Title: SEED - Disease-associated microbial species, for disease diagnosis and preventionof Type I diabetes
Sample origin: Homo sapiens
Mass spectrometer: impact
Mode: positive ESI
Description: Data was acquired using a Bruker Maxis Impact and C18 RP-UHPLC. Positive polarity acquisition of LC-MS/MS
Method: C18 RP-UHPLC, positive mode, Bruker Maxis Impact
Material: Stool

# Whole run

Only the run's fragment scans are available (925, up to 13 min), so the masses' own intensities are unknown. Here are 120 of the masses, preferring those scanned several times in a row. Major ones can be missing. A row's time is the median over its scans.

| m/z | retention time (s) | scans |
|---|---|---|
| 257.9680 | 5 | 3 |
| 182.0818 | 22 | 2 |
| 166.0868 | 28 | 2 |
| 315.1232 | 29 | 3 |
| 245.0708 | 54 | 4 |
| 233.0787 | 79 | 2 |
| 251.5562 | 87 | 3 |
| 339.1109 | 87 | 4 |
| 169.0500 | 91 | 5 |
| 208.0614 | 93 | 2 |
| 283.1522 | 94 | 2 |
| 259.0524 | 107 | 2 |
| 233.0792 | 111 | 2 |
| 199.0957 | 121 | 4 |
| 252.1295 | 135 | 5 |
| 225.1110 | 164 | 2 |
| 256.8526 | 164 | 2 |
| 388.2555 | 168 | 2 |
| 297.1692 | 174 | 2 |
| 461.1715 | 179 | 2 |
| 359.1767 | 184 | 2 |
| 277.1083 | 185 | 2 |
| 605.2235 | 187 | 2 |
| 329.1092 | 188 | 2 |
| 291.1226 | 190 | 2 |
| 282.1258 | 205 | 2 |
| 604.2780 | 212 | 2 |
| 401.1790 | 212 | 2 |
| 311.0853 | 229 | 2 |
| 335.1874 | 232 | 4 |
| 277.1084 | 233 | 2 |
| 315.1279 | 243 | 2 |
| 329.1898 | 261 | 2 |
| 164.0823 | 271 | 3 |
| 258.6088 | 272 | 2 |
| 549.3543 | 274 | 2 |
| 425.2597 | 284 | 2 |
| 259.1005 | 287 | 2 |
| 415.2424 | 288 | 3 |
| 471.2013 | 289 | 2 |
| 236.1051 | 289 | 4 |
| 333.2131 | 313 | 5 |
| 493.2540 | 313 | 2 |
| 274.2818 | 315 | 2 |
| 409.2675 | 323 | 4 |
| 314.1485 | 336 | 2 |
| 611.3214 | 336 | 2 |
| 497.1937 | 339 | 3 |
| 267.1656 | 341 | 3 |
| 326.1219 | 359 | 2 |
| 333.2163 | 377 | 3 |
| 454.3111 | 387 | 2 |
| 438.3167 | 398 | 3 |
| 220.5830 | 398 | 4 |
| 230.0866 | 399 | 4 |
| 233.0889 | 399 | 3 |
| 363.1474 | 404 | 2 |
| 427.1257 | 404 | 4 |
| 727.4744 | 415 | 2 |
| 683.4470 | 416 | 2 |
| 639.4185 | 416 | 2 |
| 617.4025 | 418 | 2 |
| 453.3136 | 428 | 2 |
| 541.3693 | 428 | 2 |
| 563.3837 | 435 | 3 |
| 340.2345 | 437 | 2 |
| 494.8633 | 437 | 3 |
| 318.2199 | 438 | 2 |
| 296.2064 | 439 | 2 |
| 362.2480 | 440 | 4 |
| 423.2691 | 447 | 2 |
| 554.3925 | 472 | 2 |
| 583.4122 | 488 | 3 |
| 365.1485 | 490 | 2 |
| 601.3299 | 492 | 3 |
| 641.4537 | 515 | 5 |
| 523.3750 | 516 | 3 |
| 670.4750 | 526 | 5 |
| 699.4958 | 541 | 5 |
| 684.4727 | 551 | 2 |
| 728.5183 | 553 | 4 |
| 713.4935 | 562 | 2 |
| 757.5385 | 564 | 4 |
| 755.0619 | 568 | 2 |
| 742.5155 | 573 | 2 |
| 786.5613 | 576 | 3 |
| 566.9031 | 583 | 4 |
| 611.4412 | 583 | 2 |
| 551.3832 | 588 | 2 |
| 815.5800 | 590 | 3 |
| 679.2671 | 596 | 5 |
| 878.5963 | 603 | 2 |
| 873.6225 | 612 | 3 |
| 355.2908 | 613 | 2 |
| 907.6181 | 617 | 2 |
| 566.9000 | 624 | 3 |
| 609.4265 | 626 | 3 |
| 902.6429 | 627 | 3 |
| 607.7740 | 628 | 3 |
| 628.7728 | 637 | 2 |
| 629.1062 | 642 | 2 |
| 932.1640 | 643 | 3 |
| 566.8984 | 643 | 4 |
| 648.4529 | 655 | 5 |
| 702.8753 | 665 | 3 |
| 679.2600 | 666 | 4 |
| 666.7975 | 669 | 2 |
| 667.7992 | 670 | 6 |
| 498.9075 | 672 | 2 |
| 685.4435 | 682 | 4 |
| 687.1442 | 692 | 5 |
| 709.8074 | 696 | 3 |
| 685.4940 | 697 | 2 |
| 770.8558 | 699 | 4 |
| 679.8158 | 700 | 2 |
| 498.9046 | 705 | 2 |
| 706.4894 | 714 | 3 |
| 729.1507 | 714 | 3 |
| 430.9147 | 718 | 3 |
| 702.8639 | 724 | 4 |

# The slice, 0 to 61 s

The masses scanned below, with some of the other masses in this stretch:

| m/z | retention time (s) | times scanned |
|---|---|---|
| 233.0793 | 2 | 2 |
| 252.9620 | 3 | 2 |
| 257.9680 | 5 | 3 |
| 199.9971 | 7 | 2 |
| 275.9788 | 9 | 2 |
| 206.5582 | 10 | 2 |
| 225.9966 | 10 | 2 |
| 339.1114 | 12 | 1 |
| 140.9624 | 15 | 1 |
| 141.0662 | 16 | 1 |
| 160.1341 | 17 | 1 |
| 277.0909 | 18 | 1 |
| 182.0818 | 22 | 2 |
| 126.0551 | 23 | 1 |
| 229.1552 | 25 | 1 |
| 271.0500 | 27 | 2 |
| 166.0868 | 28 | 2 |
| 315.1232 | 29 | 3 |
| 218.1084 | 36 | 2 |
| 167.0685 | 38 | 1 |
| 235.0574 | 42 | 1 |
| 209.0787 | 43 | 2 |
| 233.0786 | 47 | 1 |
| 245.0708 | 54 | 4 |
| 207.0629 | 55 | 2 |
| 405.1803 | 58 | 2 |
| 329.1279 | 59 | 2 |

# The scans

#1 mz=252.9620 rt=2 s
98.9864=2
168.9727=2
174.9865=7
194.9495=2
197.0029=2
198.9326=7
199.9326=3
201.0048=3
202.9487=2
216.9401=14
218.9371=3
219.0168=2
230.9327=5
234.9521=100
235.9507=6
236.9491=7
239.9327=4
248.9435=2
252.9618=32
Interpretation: Reads as inorganic or metal-containing ion. (p = 0.80)

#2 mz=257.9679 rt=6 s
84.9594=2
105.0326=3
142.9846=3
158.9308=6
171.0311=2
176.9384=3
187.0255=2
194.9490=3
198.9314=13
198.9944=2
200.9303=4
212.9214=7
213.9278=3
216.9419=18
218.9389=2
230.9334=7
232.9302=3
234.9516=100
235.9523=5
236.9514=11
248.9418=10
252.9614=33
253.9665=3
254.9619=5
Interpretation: Reads as inorganic or metal-containing ion. (p = 0.80)

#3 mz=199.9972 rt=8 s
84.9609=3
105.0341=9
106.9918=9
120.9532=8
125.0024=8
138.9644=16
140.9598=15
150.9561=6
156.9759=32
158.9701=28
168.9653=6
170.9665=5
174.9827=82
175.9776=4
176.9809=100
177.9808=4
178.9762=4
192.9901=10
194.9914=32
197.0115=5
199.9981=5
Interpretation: Reads as inorganic or metal-containing ion. (p = 0.80)

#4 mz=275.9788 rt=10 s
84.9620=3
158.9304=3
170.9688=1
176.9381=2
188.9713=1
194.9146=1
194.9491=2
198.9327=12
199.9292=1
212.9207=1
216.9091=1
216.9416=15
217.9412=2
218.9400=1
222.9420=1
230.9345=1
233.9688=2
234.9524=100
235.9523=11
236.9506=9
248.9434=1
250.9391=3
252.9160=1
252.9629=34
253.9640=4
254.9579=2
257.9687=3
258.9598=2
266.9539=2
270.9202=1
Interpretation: Reads as inorganic or metal-containing ion. (p = 0.80)

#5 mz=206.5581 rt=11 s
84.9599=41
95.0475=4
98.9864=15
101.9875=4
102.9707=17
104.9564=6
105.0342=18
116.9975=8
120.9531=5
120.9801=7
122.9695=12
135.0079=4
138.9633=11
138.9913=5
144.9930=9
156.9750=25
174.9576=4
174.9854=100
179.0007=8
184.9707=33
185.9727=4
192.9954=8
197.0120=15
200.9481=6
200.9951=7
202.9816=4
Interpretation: Reads as inorganic or metal-containing ion. (p = 0.80)

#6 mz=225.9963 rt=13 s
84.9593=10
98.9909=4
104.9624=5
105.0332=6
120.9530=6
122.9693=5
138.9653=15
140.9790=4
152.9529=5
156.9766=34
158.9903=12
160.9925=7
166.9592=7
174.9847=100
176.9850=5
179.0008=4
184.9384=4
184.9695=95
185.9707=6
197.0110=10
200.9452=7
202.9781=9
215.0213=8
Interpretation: Reads as inorganic or metal-containing ion. (p = 0.80)

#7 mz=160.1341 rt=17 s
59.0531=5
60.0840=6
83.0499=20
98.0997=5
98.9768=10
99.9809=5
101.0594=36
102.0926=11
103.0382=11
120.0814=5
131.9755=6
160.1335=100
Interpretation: Neutral losses: C3H9N to 101.0594. Composition C8H18NO2+; not identified further. This scan alone may not settle the call. (p = 0.96)

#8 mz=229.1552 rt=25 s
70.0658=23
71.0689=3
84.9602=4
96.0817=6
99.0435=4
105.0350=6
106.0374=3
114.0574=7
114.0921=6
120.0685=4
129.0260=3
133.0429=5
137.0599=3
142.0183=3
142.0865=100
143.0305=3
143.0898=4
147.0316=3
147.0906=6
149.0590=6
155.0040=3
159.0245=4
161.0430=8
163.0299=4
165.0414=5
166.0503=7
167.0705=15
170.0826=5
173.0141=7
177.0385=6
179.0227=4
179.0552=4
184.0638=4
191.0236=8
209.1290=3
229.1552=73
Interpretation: Composition C11H21N2O3+; not identified further. This scan alone may not settle the call. (p = 0.97)

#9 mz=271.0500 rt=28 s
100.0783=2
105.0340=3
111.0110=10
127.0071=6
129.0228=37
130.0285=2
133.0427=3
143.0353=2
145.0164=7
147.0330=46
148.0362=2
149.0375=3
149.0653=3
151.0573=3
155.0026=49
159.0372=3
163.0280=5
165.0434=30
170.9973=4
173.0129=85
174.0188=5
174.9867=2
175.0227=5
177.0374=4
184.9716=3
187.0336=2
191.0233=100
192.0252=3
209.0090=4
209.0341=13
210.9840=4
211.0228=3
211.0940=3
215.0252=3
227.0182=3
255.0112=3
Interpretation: Reads as metal adduct ion. (p = 0.62)

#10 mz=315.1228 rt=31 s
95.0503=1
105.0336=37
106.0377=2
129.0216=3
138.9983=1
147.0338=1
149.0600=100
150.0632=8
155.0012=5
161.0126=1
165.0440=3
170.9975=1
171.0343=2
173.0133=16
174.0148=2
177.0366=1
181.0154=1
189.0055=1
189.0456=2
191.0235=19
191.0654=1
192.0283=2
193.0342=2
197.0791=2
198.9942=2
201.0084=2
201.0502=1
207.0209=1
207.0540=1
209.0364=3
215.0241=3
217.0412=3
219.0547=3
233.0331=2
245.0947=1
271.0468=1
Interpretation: Tentatively Diethylene glycol dibenzoate, O=C(OCCOCCOC(=O)c1ccccc1)c1ccccc1 or a related isomer (C18H18O5, [M+H]+). This scan alone may not settle the call. (p = 0.69).
Possible structures for C18H18O5 [M+H]+ (probability): Diethylene glycol dibenzoate, O=C(OCCOCCOC(=O)c1ccccc1)c1ccccc1 0.42; none of these 0.58

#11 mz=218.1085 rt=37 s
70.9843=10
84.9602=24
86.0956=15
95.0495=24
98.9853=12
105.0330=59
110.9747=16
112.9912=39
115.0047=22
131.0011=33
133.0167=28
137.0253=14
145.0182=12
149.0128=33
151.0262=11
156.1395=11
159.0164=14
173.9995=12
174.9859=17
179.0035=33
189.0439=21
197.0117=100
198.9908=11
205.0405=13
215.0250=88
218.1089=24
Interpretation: Probably not a sample metabolite as such: calcium adduct ion, CaC9H19N2Na+. (p = 0.61)

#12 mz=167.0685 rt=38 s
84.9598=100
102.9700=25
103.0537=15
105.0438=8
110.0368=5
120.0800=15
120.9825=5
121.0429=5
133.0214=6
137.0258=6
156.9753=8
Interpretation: Reads as inorganic or metal-containing ion. (p = 0.80)

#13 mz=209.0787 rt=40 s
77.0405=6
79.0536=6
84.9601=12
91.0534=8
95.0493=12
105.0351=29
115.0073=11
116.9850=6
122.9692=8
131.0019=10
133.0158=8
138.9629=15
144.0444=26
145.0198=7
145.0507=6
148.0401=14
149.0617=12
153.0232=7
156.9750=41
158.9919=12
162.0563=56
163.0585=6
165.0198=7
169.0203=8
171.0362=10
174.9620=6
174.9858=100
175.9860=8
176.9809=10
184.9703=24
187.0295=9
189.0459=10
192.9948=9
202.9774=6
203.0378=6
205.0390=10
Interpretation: Reads as inorganic or metal-containing ion. This scan alone may not settle the call. (p = 0.78)

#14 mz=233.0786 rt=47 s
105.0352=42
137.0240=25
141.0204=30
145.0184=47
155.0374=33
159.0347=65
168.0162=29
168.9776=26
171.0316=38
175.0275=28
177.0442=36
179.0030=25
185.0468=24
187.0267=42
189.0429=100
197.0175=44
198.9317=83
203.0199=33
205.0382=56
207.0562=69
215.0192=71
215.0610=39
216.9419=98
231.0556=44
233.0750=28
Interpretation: Best ion formula, uncertain: C11H14NaO4+. This ion alone may not settle the call. Some main peaks are unassigned, so the spectrum may be mixed.

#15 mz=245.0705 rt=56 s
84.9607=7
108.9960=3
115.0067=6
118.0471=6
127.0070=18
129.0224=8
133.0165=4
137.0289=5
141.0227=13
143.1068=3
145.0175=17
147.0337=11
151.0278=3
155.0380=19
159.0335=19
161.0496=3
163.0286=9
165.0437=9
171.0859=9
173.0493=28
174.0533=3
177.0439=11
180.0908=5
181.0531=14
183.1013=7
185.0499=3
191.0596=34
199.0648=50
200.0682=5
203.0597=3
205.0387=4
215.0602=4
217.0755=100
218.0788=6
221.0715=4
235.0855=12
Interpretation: Reads as metal adduct ion. This scan alone may not settle the call. (p = 0.82)

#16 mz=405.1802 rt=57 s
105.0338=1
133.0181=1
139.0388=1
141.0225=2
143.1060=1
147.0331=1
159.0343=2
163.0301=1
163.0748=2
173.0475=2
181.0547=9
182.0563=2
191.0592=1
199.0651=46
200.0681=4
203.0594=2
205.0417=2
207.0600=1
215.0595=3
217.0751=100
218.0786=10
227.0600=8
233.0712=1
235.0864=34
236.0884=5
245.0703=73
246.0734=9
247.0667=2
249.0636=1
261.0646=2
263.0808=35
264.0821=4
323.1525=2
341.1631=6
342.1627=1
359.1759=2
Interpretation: Tentative formulas, best first: C16H29N4O6S+ 0.09.

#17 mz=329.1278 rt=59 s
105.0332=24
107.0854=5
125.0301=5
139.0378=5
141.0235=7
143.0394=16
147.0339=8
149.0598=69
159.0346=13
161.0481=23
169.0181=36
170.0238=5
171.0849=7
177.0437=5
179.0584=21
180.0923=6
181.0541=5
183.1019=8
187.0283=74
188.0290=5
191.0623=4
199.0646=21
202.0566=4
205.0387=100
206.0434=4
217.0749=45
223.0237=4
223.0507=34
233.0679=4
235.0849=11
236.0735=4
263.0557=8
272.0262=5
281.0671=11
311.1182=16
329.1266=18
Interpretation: Reads as metal adduct ion. (p = 0.60)

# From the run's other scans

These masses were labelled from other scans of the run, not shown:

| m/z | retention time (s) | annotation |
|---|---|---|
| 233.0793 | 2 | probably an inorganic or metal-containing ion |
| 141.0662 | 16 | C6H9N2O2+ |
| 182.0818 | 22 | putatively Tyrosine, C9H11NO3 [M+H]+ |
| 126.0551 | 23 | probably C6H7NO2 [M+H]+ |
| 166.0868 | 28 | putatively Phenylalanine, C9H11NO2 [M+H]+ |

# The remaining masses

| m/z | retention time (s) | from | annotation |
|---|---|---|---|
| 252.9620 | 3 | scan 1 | probably an inorganic or metal-containing ion |
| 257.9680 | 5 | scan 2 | probably an inorganic or metal-containing ion |
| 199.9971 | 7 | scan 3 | probably an inorganic or metal-containing ion |
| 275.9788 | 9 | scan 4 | probably an inorganic or metal-containing ion |
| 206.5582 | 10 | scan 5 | probably an inorganic or metal-containing ion |
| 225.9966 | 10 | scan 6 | probably an inorganic or metal-containing ion |
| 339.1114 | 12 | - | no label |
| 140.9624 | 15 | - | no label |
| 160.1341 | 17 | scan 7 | probably C8H18NO2+ |
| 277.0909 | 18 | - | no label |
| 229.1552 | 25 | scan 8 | probably C11H21N2O3+ |
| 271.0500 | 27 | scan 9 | probably a metal adduct ion |
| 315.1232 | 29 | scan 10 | tentatively Diethylene glycol dibenzoate or an isomer, C18H18O5 [M+H]+, usually a lab contaminant |
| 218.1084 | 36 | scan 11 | probably a calcium adduct ion |
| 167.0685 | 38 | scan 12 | probably an inorganic or metal-containing ion |
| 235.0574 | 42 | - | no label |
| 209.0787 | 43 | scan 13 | probably an inorganic or metal-containing ion |
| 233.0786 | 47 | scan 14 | tentatively C11H14NaO4+ (the spectrum may be mixed) |
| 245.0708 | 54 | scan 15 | probably a metal adduct ion |
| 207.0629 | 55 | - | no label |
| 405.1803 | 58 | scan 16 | no label |
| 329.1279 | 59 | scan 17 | probably a metal adduct ion |